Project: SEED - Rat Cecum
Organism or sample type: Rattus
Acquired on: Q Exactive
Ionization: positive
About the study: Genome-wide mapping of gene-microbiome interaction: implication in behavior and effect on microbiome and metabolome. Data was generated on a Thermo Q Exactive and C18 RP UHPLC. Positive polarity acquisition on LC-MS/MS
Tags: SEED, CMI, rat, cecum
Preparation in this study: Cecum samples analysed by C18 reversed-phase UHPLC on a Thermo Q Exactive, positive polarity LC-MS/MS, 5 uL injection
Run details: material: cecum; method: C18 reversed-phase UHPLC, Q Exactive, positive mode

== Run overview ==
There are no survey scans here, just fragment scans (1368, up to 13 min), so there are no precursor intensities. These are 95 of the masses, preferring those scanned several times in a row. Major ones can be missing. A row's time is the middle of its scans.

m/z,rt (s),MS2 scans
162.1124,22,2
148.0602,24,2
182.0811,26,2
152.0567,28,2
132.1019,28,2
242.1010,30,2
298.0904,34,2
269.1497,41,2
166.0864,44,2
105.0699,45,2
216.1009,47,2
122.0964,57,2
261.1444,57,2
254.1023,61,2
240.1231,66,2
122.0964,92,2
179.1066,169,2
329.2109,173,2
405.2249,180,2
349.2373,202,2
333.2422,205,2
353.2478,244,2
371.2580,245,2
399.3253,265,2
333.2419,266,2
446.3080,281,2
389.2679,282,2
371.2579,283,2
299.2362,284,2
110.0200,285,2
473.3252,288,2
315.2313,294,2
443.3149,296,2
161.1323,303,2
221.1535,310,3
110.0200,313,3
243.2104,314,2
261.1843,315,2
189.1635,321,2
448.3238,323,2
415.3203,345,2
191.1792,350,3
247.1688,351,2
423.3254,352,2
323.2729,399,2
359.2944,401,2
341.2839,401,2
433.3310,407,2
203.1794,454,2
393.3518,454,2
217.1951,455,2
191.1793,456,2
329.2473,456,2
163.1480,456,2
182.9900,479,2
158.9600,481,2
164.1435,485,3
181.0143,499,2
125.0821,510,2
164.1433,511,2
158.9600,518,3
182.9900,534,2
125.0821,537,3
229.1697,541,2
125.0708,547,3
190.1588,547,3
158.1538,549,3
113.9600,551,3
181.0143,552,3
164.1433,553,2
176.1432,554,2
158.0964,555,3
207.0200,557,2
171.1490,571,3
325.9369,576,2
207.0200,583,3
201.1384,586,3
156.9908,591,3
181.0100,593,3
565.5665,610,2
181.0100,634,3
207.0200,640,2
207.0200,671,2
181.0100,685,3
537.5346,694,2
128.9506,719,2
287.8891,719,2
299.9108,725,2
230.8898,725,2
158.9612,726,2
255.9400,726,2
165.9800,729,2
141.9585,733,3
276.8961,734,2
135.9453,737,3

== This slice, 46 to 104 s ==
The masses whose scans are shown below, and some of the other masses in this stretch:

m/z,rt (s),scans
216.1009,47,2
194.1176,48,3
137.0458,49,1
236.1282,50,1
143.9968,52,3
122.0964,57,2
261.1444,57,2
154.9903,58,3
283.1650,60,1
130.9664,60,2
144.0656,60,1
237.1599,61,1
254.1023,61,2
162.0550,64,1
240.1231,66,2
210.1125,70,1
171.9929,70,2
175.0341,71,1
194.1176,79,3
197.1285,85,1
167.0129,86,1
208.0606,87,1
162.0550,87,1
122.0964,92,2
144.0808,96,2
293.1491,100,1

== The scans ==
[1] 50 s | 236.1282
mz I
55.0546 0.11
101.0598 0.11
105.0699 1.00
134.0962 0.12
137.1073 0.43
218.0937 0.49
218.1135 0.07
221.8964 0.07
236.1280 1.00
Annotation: C13H18NO3+; most likely C13H17NO3 as [M+H]+. No structure assigned.
Ranked candidates for C13H17NO3 [M+H]+:
4-hydroxy-1-(2-phenylethyl)pyrrolidine-2-carboxylic acid, O=C(O)C1CC(O)CN1CCc1ccccc1: 10%
not listed: 90%
Peaks:
55.0546 C4H7+
101.0598 C5H9O2+
105.0699 C8H9+
134.0962 C9H12N+
218.0937 C13H14O3+•
236.1280 C13H18NO3+ (precursor)

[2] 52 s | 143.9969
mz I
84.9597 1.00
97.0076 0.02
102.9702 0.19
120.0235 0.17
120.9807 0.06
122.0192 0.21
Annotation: Reads as inorganic or metal-containing ion. A better scan would help confirm this.

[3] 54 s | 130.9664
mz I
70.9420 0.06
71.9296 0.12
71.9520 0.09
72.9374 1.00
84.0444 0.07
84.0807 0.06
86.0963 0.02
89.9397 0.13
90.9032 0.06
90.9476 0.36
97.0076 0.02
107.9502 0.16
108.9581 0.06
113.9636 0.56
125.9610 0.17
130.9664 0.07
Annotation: Reads as inorganic or metal-containing ion.

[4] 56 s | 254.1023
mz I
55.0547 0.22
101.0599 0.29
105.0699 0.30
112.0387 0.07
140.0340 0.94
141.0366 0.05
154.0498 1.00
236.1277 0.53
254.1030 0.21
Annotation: C12H16NO5+; most likely C12H15NO5 as [M+H]+. No structure assigned.
Peaks:
55.0547 C4H7+
101.0599 C5H9O2+
105.0699 C8H9+
112.0387 C5H6NO2+
140.0340 C6H6NO3+
154.0498 C7H8NO3+
254.1030 C12H16NO5+ (precursor)

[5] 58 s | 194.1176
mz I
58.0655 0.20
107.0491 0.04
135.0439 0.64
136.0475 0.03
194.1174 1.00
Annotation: [M]+ of C11H16NO2; best candidate, uncertain: (4-carboxyphenyl)methyl-trimethylazanium, C[N+](C)(C)Cc1ccc(C(=O)O)cc1.
Ranked candidates for C11H16NO2 [M]+:
(4-carboxyphenyl)methyl-trimethylazanium, C[N+](C)(C)Cc1ccc(C(=O)O)cc1: 58%
(3-carboxyphenyl)methyl-trimethylazanium, C[N+](C)(C)Cc1cccc(C(=O)O)c1: 6%
not listed: 36%
Peaks:
58.0655 C3H8N+
107.0491 C7H7O+
135.0439 C8H7O2+
194.1174 C11H16NO2+ (precursor)

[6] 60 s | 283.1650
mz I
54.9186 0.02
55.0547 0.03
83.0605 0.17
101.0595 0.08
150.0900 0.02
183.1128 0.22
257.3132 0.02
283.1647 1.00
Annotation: Tentative composition C14H23N2O4+.
Ranked candidates for C14H23N2O4 [M]+:
Cc1n(CCCCC(=O)O)cc[n+]1CCCCC(=O)O (in silico): 16%
not listed: 84%
Peaks:
55.0547 C4H7+
83.0605 C4H7N2+
101.0595 C5H9O2+
183.1128 C9H15N2O2+
283.1647 C14H23N2O4+ (precursor)

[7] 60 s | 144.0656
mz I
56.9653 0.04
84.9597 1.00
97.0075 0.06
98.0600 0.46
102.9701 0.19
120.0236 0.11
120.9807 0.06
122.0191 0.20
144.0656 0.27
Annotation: Tentative composition C6H10NO3+. This spectrum alone may not be enough to confirm it. Some main peaks are unassigned, so the spectrum may be mixed.

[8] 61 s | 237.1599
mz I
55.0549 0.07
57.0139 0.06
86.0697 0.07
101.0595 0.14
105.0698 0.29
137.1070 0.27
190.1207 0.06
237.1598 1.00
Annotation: Composition C13H21N2O2+; not identified further. A better scan would help confirm this.
Peaks:
55.0549 C4H7+
101.0595 C5H9O2+
105.0698 C8H9+
137.1070 C8H13N2+
237.1598 C13H21N2O2+ (precursor)

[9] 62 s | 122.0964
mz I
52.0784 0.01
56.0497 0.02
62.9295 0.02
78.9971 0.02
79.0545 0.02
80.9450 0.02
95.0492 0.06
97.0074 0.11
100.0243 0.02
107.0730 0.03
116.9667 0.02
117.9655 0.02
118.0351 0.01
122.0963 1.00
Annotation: Tentative composition C8H12N+.

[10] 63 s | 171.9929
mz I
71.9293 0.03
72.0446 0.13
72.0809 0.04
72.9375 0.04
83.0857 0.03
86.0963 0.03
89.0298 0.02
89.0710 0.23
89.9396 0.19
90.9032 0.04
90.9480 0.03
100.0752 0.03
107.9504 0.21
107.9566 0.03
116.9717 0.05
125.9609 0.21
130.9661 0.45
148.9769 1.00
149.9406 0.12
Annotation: Reads as inorganic or metal-containing ion.

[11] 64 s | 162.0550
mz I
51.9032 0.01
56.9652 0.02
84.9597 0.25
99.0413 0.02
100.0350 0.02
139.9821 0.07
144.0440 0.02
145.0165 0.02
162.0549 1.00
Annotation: Tentative composition C9H8NO2+.

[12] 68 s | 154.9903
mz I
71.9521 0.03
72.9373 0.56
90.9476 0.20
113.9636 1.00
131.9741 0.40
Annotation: Reads as inorganic or metal-containing ion.

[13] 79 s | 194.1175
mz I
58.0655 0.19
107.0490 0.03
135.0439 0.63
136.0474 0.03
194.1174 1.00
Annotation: [M]+ of C11H16NO2; best candidate, uncertain: (4-carboxyphenyl)methyl-trimethylazanium, C[N+](C)(C)Cc1ccc(C(=O)O)cc1.
Ranked candidates for C11H16NO2 [M]+:
(4-carboxyphenyl)methyl-trimethylazanium, C[N+](C)(C)Cc1ccc(C(=O)O)cc1: 58%
(3-carboxyphenyl)methyl-trimethylazanium, C[N+](C)(C)Cc1cccc(C(=O)O)c1: 6%
not listed: 36%
Peaks:
58.0655 C3H8N+
107.0490 C7H7O+
135.0439 C8H7O2+
194.1174 C11H16NO2+ (precursor)

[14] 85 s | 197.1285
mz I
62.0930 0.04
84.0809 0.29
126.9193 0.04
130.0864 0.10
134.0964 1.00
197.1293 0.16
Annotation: Likely alpha-Amino-1H-pyrrole-1-hexanoic acid, NC(CCCCn1cccc1)C(=O)O (C10H16N2O2, [M+H]+).
Ranked candidates for C10H16N2O2 [M+H]+:
alpha-Amino-1H-pyrrole-1-hexanoic acid, NC(CCCCn1cccc1)C(=O)O: 72%
not listed: 28%
Peaks:
84.0809 C5H10N+
130.0864 C6H12NO2+
134.0964 C9H12N+
197.1293 C10H17N2O2+ (precursor)

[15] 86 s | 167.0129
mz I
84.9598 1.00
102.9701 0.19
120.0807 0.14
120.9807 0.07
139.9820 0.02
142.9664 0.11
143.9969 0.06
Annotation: Likely calcium adduct ion: CaC5H7N2O2+.

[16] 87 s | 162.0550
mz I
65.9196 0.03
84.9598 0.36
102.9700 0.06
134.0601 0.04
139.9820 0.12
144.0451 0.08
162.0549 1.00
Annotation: Tentative composition C9H8NO2+.

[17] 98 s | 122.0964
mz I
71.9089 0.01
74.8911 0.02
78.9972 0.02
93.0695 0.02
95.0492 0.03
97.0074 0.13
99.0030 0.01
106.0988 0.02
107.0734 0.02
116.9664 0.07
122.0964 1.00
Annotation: Tentative composition C8H12N+.

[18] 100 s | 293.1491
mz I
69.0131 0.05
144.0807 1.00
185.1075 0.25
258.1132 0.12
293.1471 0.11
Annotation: C15H21N2O4+; most likely C15H20N2O4 as [M+H]+. No structure assigned.
Ranked candidates for C15H20N2O4 [M+H]+:
2-[2-(1H-indol-3-yl)ethylamino]oxane-3,4,5-triol, OC1COC(NCCc2c[nH]c3ccccc23)C(O)C1O: 8%
OCC(O)C(O)C(O)C1NCCc2c1[nH]c1ccccc21 (in silico): 8%
not listed: 84%
Peaks:
144.0807 C10H10N+
185.1075 C12H13N2+
258.1132 C15H16NO3+
293.1471 C15H21N2O4+ (precursor)

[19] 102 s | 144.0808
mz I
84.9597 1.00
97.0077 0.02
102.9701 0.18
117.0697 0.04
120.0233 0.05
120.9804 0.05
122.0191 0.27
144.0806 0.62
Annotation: Tentative composition C10H10N+. Some main peaks are unassigned, so the spectrum may be mixed.

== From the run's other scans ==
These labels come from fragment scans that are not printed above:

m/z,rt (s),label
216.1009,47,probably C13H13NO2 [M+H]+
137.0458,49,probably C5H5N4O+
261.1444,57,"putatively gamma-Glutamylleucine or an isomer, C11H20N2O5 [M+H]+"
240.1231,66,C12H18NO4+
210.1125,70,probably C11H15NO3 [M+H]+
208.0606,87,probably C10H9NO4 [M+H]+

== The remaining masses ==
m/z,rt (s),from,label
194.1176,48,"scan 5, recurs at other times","tentatively (4-carboxyphenyl)methyl-trimethylazanium, C11H16NO2 [M]+, usually a lab contaminant (perhaps background, or a peak's tail)"
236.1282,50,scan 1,probably C13H17NO3 [M+H]+
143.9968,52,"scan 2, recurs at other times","probably an inorganic or metal-containing ion (perhaps background, or a peak's tail)"
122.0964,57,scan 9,tentatively C8H12N+
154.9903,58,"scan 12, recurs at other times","probably an inorganic or metal-containing ion (perhaps background, or a peak's tail)"
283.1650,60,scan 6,tentatively C14H23N2O4+
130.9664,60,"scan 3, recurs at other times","probably an inorganic or metal-containing ion (perhaps background, or a peak's tail)"
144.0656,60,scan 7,tentatively C6H10NO3+ (the spectrum may be mixed)
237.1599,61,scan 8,probably C13H21N2O2+
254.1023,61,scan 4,probably C12H15NO5 [M+H]+
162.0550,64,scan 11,tentatively C9H8NO2+
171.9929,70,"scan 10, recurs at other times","probably an inorganic or metal-containing ion (perhaps background, or a peak's tail)"
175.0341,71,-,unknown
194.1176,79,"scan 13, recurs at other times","tentatively (4-carboxyphenyl)methyl-trimethylazanium, C11H16NO2 [M]+, usually a lab contaminant (perhaps background, or a peak's tail)"
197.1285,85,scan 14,"likely alpha-Amino-1H-pyrrole-1-hexanoic acid, C10H16N2O2 [M+H]+"
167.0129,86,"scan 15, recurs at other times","probably a calcium adduct ion (perhaps background, or a peak's tail)"
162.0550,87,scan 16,tentatively C9H8NO2+
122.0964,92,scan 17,tentatively C8H12N+
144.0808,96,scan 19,tentatively C10H10N+ (the spectrum may be mixed)
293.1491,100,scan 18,probably C15H20N2O4 [M+H]+